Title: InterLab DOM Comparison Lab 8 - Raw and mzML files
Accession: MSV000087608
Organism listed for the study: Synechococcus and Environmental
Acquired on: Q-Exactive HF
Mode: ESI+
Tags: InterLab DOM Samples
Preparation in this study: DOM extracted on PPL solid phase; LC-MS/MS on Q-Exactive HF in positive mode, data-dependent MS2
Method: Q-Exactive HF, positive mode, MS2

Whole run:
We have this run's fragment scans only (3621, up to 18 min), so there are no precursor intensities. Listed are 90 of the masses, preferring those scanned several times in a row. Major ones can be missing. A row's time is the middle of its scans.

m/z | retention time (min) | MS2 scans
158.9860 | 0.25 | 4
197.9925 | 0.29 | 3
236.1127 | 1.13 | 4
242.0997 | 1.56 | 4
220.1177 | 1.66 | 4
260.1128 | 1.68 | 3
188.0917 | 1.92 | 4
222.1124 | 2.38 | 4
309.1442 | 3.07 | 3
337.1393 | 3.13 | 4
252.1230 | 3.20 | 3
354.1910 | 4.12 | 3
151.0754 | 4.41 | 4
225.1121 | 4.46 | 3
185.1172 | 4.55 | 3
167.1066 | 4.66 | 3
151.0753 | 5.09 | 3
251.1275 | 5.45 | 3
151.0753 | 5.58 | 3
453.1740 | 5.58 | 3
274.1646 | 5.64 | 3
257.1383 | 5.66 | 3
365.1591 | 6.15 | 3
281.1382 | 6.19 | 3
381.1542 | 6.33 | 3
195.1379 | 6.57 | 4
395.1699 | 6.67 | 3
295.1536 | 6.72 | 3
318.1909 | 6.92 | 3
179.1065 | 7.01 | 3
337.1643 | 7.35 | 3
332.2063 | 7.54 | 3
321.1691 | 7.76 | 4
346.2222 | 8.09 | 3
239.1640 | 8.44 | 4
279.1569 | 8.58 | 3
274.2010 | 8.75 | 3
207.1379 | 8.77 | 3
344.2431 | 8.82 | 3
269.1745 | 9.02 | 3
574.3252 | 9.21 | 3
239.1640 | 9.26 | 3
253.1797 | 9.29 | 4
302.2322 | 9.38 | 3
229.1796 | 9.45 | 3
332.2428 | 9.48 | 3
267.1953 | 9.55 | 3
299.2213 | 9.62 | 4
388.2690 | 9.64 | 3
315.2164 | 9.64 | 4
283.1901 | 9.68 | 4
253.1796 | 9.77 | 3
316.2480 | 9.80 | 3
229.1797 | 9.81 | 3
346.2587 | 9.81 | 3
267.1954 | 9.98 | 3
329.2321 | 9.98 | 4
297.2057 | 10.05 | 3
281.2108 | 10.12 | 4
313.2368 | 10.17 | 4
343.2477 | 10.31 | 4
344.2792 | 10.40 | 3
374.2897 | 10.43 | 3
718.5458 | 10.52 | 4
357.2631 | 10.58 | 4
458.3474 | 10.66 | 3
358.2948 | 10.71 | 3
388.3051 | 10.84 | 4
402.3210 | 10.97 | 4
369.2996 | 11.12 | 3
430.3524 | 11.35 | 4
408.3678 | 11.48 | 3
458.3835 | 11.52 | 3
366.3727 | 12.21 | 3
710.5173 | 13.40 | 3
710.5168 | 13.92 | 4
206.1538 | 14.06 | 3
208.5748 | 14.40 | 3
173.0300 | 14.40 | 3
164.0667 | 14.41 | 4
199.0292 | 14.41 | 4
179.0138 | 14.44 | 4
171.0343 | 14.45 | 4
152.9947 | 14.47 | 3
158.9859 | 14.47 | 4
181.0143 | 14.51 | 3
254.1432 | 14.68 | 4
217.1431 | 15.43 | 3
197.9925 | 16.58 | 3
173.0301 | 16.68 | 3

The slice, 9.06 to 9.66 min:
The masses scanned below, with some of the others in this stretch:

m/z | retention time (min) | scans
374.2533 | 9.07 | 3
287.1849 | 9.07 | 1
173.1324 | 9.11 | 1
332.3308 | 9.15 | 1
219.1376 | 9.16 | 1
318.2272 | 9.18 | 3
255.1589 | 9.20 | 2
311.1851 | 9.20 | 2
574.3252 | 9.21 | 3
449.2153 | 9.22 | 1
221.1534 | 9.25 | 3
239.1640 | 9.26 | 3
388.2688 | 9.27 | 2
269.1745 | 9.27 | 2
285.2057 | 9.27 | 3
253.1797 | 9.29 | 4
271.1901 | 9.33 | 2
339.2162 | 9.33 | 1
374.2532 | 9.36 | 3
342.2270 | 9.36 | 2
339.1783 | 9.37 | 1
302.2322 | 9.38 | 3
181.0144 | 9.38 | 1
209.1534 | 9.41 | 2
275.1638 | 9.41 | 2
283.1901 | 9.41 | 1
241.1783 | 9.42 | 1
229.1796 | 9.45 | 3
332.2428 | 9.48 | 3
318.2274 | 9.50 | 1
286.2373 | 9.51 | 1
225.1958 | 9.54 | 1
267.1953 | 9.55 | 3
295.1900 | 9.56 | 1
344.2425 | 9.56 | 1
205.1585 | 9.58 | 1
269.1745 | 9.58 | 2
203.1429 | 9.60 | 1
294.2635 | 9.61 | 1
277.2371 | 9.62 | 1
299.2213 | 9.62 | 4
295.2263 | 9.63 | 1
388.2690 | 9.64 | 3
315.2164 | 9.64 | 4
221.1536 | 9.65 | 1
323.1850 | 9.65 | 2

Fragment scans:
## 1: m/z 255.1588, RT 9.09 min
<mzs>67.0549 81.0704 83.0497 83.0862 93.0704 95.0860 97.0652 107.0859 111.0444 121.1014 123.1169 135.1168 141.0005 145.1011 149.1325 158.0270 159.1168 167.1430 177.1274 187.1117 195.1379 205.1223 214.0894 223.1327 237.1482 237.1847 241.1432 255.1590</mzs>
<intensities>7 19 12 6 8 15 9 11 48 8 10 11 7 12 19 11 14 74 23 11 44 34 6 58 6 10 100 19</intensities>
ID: Ion formula C14H23O4+; adduct and structure open. May be an in-source fragment.
Peaks:
m/z 255.1590 precursor
m/z 241.1432 C13H21O4+ (loss of CH2)
m/z 237.1482 C14H21O3+ (loss of H2O)
m/z 223.1327 C13H19O3+ (loss of CH4O)
m/z 205.1223 C13H17O2+
m/z 195.1379 C12H19O2+ (loss of C2H4O2)
m/z 187.1117 C13H15O+
m/z 177.1274 C12H17O+ (loss of C2H6O3)
m/z 167.1430 C11H19O+ (loss of C3H4O3)
m/z 159.1168 C12H15+
m/z 149.1325 C11H17+
m/z 145.1011 C11H13+
m/z 135.1168 C10H15+
m/z 123.1169 C9H15+
m/z 121.1014 C9H13+
m/z 111.0444 C6H7O2+
m/z 107.0859 C8H11+
m/z 97.0652 C6H9O+
m/z 95.0860 C7H11+
m/z 93.0704 C7H9+
m/z 83.0862 C6H11+
m/z 83.0497 C5H7O+
m/z 81.0704 C6H9+
m/z 67.0549 C5H7+

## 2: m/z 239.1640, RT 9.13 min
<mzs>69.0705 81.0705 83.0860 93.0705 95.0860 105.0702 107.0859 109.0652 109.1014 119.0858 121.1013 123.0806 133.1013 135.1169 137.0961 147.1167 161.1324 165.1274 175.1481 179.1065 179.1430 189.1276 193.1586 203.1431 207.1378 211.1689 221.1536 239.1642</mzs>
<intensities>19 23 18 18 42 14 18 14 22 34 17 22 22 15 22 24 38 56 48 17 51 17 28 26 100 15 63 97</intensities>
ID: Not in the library, but it fragments like Methyl jasmonate (CCC=CCC1C(=O)CCC1CC(=O)OC) offset by +14.0157 = +CH2. (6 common, 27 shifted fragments) Ion C14H23O3+, neutral C14H22O3. Reads as one more CH2 (methylated form or homolog). Treat the relationship as a lead only.
Peaks:
m/z 239.1642 precursor
m/z 221.1536 C14H21O2+ (loss of H2O)
m/z 207.1378 C13H19O2+ (loss of CH4O)
m/z 203.1431 C14H19O+ (loss of 2 H2O)
m/z 189.1276 C13H17O+
m/z 179.1430 C12H19O+ (loss of C2H4O2)
m/z 179.1065 C11H15O2+ (loss of C3H8O)
m/z 175.1481 C13H19+ (loss of CH2O2 + H2O)
m/z 165.1274 C11H17O+ (loss of C3H6O2)
m/z 161.1324 C12H17+ (loss of C2H6O3)
m/z 147.1167 C11H15+ (loss of C3H8O3)
m/z 137.0961 C9H13O+
m/z 135.1169 C10H15+
m/z 133.1013 C10H13+
m/z 123.0806 C8H11O+
m/z 121.1013 C9H13+
m/z 119.0858 C9H11+
m/z 109.1014 C8H13+
m/z 109.0652 C7H9O+
m/z 107.0859 C8H11+
m/z 105.0702 C8H9+
m/z 95.0860 C7H11+
m/z 93.0705 C7H9+
m/z 83.0860 C6H11+
m/z 81.0705 C6H9+
m/z 69.0705 C5H9+

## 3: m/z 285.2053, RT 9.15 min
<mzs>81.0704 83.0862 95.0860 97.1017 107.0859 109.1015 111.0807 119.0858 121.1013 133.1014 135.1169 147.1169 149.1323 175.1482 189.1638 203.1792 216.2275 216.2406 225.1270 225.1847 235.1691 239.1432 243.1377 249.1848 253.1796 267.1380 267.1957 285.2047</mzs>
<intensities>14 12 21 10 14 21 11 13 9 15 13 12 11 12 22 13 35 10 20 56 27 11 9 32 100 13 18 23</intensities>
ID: Likely formula C16H28O4 ([M+H]+, ion C16H29O4+).
Peaks:
m/z 285.2047 precursor
m/z 267.1957 C16H27O3+ (loss of H2O)
m/z 253.1796 C15H25O3+ (loss of CH4O)
m/z 249.1848 C16H25O2+ (loss of 2 H2O)
m/z 235.1691 C15H23O2+
m/z 225.1847 C14H25O2+ (loss of C2H4O2)
m/z 203.1792 C15H23+
m/z 189.1638 C14H21+
m/z 175.1482 C13H19+
m/z 149.1323 C11H17+
m/z 147.1169 C11H15+
m/z 135.1169 C10H15+
m/z 133.1014 C10H13+
m/z 121.1013 C9H13+
m/z 119.0858 C9H11+
m/z 111.0807 C7H11O+
m/z 109.1015 C8H13+
m/z 107.0859 C8H11+
m/z 97.1017 C7H13+
m/z 95.0860 C7H11+
m/z 83.0862 C6H11+
m/z 81.0704 C6H9+

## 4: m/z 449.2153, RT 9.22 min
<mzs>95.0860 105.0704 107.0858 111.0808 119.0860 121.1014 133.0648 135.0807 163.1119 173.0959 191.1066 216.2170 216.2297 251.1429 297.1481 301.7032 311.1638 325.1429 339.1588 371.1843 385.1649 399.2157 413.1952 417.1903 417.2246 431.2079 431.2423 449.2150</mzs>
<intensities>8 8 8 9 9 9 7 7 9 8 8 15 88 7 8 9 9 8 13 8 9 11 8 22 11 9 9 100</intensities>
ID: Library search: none. Formula: undetermined. Losses from the precursor: CH4O to 417.1903. Low-mass fragments fit 163.1119 C11H15O+, 135.0807 C9H11O+, 121.1014 C9H13+, 119.0860 C9H11+, 111.0808 C7H11O+, 107.0858 C8H11+, 105.0704 C8H9+, 95.0860 C7H11+.

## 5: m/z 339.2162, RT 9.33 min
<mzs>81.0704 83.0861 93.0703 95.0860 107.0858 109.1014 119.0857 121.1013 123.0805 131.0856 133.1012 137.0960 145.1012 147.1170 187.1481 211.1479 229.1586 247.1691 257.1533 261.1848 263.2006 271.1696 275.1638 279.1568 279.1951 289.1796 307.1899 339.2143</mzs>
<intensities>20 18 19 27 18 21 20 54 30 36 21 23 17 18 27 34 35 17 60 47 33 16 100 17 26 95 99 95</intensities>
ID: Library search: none. Formula: undetermined. Losses from the precursor: CH4O to 307.1899, C2H4O2 to 279.1951. Low-mass fragments fit 147.1170 C11H15+, 145.1012 C11H13+, 137.0960 C9H13O+, 133.1012 C10H13+, 131.0856 C10H11+, 123.0805 C8H11O+, 121.1013 C9H13+, 119.0857 C9H11+, 109.1014 C8H13+, 107.0858 C8H11+, 95.0860 C7H11+, 93.0703 C7H9+, 83.0861 C6H11+, 81.0704 C6H9+.

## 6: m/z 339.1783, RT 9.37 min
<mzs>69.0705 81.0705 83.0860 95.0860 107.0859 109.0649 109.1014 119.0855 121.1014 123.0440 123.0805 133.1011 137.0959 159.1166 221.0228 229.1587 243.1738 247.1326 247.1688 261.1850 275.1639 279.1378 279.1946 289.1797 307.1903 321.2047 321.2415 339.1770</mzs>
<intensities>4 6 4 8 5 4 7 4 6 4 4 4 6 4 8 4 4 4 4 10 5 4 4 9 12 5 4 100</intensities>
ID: Likely formula C16H28O6 ([M+Na]+, ion C16H28NaO6+). Another ion of the same compound would help confirm this.
Peaks:
m/z 339.1770 precursor
m/z 247.1688 C16H23O2+
m/z 247.1326 C15H19O3+
m/z 159.1166 C12H15+
m/z 137.0959 C9H13O+
m/z 133.1011 C10H13+
m/z 123.0805 C8H11O+
m/z 123.0440 C7H7O2+
m/z 121.1014 C9H13+
m/z 119.0855 C9H11+
m/z 109.1014 C8H13+
m/z 109.0649 C7H9O+
m/z 107.0859 C8H11+
m/z 95.0860 C7H11+
m/z 83.0860 C6H11+
m/z 81.0705 C6H9+
m/z 69.0705 C5H9+

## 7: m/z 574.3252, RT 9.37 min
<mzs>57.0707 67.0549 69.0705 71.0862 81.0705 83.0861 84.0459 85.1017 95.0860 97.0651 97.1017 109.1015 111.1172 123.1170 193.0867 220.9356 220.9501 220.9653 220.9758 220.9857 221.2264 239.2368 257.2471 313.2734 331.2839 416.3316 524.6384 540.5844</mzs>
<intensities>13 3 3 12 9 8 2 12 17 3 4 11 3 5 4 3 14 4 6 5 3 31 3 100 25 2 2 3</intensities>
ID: Tentatively the lipid SQMG 16:0 (C25H48O11S, [M+NH4]+).
Peaks:
m/z 313.2734 C19H37O3+
m/z 239.2368 C16H31O+
m/z 220.9758 C6H5O7S+
m/z 123.1170 C9H15+
m/z 109.1015 C8H13+
m/z 97.1017 C7H13+
m/z 95.0860 C7H11+
m/z 85.1017 C6H13+
m/z 83.0861 C6H11+
m/z 81.0705 C6H9+
m/z 71.0862 C5H11+
m/z 57.0707 C4H9+

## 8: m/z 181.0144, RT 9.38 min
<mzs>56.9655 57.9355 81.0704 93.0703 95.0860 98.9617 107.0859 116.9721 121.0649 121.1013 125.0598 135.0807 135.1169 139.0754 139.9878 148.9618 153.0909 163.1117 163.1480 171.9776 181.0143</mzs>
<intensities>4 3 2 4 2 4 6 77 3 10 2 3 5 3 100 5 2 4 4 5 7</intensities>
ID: Likely inorganic or metal-containing ion.

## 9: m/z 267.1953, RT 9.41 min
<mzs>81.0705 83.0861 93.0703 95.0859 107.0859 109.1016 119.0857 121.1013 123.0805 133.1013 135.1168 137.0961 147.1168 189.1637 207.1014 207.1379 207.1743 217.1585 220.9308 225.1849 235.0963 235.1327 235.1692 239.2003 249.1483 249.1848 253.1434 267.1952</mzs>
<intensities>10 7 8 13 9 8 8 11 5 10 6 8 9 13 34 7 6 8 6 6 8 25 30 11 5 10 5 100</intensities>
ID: Ion formula C16H27O3+; adduct and structure open.
Peaks:
m/z 267.1952 precursor
m/z 249.1848 C16H25O2+ (loss of H2O)
m/z 239.2003 C15H27O2+ (loss of CO)
m/z 235.1692 C15H23O2+ (loss of CH4O)
m/z 225.1849 C14H25O2+ (loss of C2H2O)
m/z 217.1585 C15H21O+
m/z 207.1743 C14H23O+ (loss of C2H4O2)
m/z 207.1379 C13H19O2+ (loss of C3H8O)
m/z 189.1637 C14H21+ (loss of C2H6O3)
m/z 147.1168 C11H15+
m/z 137.0961 C9H13O+
m/z 135.1168 C10H15+
m/z 133.1013 C10H13+
m/z 123.0805 C8H11O+
m/z 121.1013 C9H13+
m/z 119.0857 C9H11+
m/z 109.1016 C8H13+
m/z 107.0859 C8H11+
m/z 95.0859 C7H11+
m/z 93.0703 C7H9+
m/z 83.0861 C6H11+
m/z 81.0705 C6H9+

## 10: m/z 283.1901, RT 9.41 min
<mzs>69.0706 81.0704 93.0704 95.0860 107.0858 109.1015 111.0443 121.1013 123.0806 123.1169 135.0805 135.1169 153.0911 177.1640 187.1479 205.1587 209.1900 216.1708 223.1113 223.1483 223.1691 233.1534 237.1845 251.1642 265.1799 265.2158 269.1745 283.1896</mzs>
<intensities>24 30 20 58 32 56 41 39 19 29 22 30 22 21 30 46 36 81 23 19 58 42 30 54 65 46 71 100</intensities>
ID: Ion formula C16H27O4+; adduct and structure open.
Peaks:
m/z 283.1896 precursor
m/z 269.1745 C15H25O4+ (loss of CH2)
m/z 265.1799 C16H25O3+ (loss of H2O)
m/z 251.1642 C15H23O3+ (loss of CH4O)
m/z 237.1845 C15H25O2+ (loss of CH2O2)
m/z 233.1534 C15H21O2+
m/z 223.1691 C14H23O2+ (loss of C2H4O2)
m/z 209.1900 C14H25O+ (loss of C2H2O3)
m/z 205.1587 C14H21O+ (loss of C2H6O3)
m/z 187.1479 C14H19+
m/z 177.1640 C13H21+
m/z 153.0911 C9H13O2+
m/z 135.1169 C10H15+
m/z 135.0805 C9H11O+
m/z 123.1169 C9H15+
m/z 123.0806 C8H11O+
m/z 121.1013 C9H13+
m/z 111.0443 C6H7O2+
m/z 109.1015 C8H13+
m/z 107.0858 C8H11+
m/z 95.0860 C7H11+
m/z 93.0704 C7H9+
m/z 81.0704 C6H9+
m/z 69.0706 C5H9+
Possible structures for C16H26O4 [M+H]+ (probability):
CCCCCCCCCC1OC(=O)C(C)=C1C(=O)OC (in silico), p=12%
C=C1C(=O)OC(CCCCCCCCCC)C1C(=O)O (in silico), p=3%
none of these, p=85%

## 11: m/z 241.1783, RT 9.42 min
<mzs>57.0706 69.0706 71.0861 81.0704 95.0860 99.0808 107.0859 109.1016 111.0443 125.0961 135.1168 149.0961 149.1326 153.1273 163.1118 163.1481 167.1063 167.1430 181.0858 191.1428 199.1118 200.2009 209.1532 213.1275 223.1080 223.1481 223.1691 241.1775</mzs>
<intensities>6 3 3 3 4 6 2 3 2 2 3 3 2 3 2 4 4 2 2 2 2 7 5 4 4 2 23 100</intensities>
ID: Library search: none. Formula: undetermined. Losses from the precursor: H2O to 223.1691, CH4O to 209.1532. Low-mass fragments fit 167.1430 C11H19O+, 163.1481 C12H19+, 153.1273 C10H17O+, 149.1326 C11H17+, 135.1168 C10H15+, 125.0961 C8H13O+, 111.0443 C6H7O2+, 109.1016 C8H13+, 107.0859 C8H11+, 99.0808 C6H11O+, 71.0861 C5H11+.

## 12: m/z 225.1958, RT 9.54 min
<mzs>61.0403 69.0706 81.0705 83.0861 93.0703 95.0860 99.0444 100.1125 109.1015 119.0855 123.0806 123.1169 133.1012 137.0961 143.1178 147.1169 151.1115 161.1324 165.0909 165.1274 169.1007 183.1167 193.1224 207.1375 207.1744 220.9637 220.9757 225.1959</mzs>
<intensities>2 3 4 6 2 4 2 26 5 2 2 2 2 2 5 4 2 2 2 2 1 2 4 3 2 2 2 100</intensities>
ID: [M+H]+ of C13H24N2O; probably Dicyclohexylurea, O=C(NC1CCCCC1)NC1CCCCC1 or a near isomer.
Peaks:
m/z 225.1959 precursor
m/z 165.1274 C11H17O+ (loss of C2H8N2)
m/z 161.1324 C12H17+
m/z 151.1115 C10H15O+ (loss of C3H10N2)
m/z 147.1169 C11H15+
m/z 143.1178 C7H15N2O+ (loss of C6H10)
m/z 137.0961 C9H13O+ (loss of C4H12N2)
m/z 133.1012 C10H13+
m/z 123.1169 C9H15+
m/z 123.0806 C8H11O+
m/z 119.0855 C9H11+
m/z 109.1015 C8H13+
m/z 100.1125 C6H14N+
m/z 95.0860 C7H11+
m/z 93.0703 C7H9+
m/z 83.0861 C6H11+
m/z 81.0705 C6H9+
m/z 69.0706 C5H9+
Possible structures for C13H24N2O [M+H]+ (probability):
Dicyclohexylurea, O=C(NC1CCCCC1)NC1CCCCC1, p=34%
none of these, p=66%

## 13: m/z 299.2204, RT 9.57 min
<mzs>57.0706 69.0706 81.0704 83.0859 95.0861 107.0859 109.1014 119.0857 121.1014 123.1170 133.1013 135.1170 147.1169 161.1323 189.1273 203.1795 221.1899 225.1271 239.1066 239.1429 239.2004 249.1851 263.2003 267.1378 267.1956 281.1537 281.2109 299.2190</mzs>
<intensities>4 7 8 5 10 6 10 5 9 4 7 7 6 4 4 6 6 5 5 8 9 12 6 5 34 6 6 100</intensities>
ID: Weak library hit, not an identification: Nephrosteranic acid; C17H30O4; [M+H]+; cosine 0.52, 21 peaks. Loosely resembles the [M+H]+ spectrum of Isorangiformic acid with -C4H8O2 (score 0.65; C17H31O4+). Formula: undetermined. Losses from the precursor: H2O to 281.2109, CH4O to 267.1956, 2 H2O to 263.2003, C2H4O2 to 239.2004. Low-mass fragments fit 135.1170 C10H15+, 123.1170 C9H15+, 121.1014 C9H13+, 109.1014 C8H13+, 107.0859 C8H11+, 95.0861 C7H11+, 83.0859 C6H11+, 81.0704 C6H9+.

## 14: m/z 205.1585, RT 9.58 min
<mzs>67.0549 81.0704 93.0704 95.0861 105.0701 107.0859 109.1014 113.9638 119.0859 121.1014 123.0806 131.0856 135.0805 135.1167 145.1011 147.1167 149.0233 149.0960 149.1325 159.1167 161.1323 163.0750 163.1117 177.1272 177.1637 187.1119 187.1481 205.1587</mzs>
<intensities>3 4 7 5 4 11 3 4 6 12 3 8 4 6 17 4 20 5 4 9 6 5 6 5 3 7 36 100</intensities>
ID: Ion formula C14H21O+; adduct and structure open.
Peaks:
m/z 205.1587 precursor
m/z 187.1481 C14H19+ (loss of H2O)
m/z 177.1637 C13H21+ (loss of CO)
m/z 177.1272 C12H17O+ (loss of C2H4)
m/z 163.1117 C11H15O+ (loss of C3H6)
m/z 161.1323 C12H17+ (loss of C2H4O)
m/z 159.1167 C12H15+ (loss of C2H6O)
m/z 149.1325 C11H17+ (loss of C3H4O)
m/z 149.0960 C10H13O+ (loss of C4H8)
m/z 147.1167 C11H15+ (loss of C3H6O)
m/z 145.1011 C11H13+ (loss of C3H8O)
m/z 135.1167 C10H15+ (loss of C4H6O)
m/z 135.0805 C9H11O+ (loss of C5H10)
m/z 131.0856 C10H11+ (loss of C4H10O)
m/z 123.0806 C8H11O+ (loss of C6H10)
m/z 121.1014 C9H13+ (loss of C5H8O)
m/z 119.0859 C9H11+ (loss of C5H10O)
m/z 109.1014 C8H13+ (loss of C6H8O)
m/z 107.0859 C8H11+ (loss of C6H10O)
m/z 105.0701 C8H9+
m/z 95.0861 C7H11+
m/z 93.0704 C7H9+
m/z 81.0704 C6H9+
m/z 67.0549 C5H7+

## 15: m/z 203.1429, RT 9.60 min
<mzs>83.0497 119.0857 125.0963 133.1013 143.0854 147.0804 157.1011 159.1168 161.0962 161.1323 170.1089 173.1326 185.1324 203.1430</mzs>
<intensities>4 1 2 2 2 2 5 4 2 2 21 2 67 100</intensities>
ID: Ion formula C14H19O+; adduct and structure open.
Peaks:
m/z 203.1430 precursor
m/z 185.1324 C14H17+ (loss of H2O)
m/z 170.1089 C13H14+•
m/z 159.1168 C12H15+ (loss of C2H4O)
m/z 157.1011 C12H13+ (loss of C2H6O)
m/z 83.0497 C5H7O+

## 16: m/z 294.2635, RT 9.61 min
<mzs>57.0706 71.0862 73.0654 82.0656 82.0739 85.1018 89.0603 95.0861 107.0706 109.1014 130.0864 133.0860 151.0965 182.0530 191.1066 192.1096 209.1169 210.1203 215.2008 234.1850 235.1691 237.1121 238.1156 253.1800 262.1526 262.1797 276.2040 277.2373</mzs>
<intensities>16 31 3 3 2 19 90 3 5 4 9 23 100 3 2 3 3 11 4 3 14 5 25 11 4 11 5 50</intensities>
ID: [M+NH4]+ of C15H32O4; best candidate, uncertain: 2-[2-(2-nonoxyethoxy)ethoxy]ethanol, CCCCCCCCCOCCOCCOCCO. Likely class: Organooxygen compounds.
Peaks:
m/z 277.2373 C15H33O4+ (loss of NH3)
m/z 215.2008 C13H27O2+
m/z 151.0965 C6H15O4+
m/z 107.0706 C4H11O3+
m/z 85.1018 C6H13+
m/z 71.0862 C5H11+
m/z 57.0706 C4H9+
Possible structures for C15H32O4 [M+NH4]+ (probability):
2-[2-(2-nonoxyethoxy)ethoxy]ethanol, CCCCCCCCCOCCOCCOCCO, p=50%
2-[2-[2-(7-methyloctoxy)ethoxy]ethoxy]ethanol, CC(C)CCCCCCOCCOCCOCCO, p=3%
none of these, p=47%

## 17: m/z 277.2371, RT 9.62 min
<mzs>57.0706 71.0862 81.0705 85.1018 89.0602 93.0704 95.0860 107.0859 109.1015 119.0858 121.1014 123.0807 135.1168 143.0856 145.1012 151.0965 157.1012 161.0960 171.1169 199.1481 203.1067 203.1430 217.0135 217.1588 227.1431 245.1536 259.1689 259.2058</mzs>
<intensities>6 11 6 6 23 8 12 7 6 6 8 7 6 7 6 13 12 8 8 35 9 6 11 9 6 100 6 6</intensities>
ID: Comes out with scan 16, and together they fit one molecule, C15H32O4, as [M+NH4]+ there and [M+H]+ here. That would make the ion C15H33O4+.

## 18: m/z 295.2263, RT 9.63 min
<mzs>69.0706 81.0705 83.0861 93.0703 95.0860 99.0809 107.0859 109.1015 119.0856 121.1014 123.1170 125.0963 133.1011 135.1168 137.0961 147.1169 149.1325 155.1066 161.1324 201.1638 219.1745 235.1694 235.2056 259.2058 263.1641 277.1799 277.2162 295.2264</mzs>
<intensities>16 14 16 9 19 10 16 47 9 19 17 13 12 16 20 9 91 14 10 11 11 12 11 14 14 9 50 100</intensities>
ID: Ion formula C18H31O3+; adduct and structure open.
Peaks:
m/z 295.2264 precursor
m/z 277.2162 C18H29O2+ (loss of H2O)
m/z 259.2058 C18H27O+ (loss of 2 H2O)
m/z 235.2056 C16H27O+ (loss of C2H4O2)
m/z 235.1694 C15H23O2+ (loss of C3H8O)
m/z 219.1745 C15H23O+ (loss of C3H8O2)
m/z 201.1638 C15H21+
m/z 161.1324 C12H17+
m/z 155.1066 C9H15O2+
m/z 149.1325 C11H17+
m/z 147.1169 C11H15+
m/z 137.0961 C9H13O+
m/z 135.1168 C10H15+
m/z 133.1011 C10H13+
m/z 125.0963 C8H13O+
m/z 123.1170 C9H15+
m/z 121.1014 C9H13+
m/z 119.0856 C9H11+
m/z 109.1015 C8H13+
m/z 107.0859 C8H11+
m/z 99.0809 C6H11O+
m/z 95.0860 C7H11+
m/z 93.0703 C7H9+
m/z 83.0861 C6H11+
m/z 81.0705 C6H9+
m/z 69.0706 C5H9+

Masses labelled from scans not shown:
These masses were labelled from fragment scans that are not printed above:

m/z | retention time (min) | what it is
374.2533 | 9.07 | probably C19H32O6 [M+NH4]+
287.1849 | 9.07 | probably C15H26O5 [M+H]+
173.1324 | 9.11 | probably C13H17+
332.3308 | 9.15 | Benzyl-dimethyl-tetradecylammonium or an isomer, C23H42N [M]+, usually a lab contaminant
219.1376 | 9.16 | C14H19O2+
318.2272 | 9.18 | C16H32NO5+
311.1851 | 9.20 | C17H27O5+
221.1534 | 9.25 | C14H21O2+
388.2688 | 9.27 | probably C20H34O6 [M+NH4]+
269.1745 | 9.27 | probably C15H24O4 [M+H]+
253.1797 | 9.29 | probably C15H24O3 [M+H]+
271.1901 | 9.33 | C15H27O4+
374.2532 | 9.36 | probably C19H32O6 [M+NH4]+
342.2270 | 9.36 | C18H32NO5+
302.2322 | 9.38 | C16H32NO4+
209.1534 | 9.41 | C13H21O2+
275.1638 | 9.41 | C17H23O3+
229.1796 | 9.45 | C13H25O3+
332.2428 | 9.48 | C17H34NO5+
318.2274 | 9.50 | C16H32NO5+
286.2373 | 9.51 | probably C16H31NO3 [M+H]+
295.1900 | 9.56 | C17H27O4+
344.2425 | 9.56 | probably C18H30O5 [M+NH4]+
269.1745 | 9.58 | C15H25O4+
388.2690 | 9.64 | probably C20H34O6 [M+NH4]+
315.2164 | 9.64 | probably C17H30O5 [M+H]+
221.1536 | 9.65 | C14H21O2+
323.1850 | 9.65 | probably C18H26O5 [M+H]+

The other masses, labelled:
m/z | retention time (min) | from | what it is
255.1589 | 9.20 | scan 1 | C14H23O4+
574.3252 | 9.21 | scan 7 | tentatively SQMG 16:0, C25H48O11S [M+NH4]+
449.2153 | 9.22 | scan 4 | not assigned
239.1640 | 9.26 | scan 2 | C14H23O3+
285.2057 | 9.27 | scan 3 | probably C16H28O4 [M+H]+
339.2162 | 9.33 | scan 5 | not assigned
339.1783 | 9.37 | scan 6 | probably C16H28O6 [M+Na]+
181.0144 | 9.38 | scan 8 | probably an inorganic or metal-containing ion
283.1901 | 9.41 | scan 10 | C16H27O4+
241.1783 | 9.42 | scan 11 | not assigned
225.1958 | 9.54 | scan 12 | likely Dicyclohexylurea or an isomer, C13H24N2O [M+H]+, usually a lab contaminant
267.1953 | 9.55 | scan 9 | C16H27O3+
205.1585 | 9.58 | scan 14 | C14H21O+, in a PEG-type series, so probably a contaminant
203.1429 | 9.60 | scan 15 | C14H19O+
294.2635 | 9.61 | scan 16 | tentatively 2-[2-(2-nonoxyethoxy)ethoxy]ethanol, C15H32O4 [M+NH4]+, usually a lab contaminant
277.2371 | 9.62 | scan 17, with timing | probably [M+H]+ of the molecule that gives 294.2635 (tentatively 2-[2-(2-nonoxyethoxy)ethoxy]ethanol), usually a lab contaminant
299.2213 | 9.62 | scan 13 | not assigned
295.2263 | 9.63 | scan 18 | C18H31O3+

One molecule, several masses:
- At 9.61 min, 2 masses probably come from one molecule, tentatively 2-[2-(2-nonoxyethoxy)ethoxy]ethanol (C15H32O4), usually a lab contaminant: 294.2635 [M+NH4]+ and 277.2371 [M+H]+.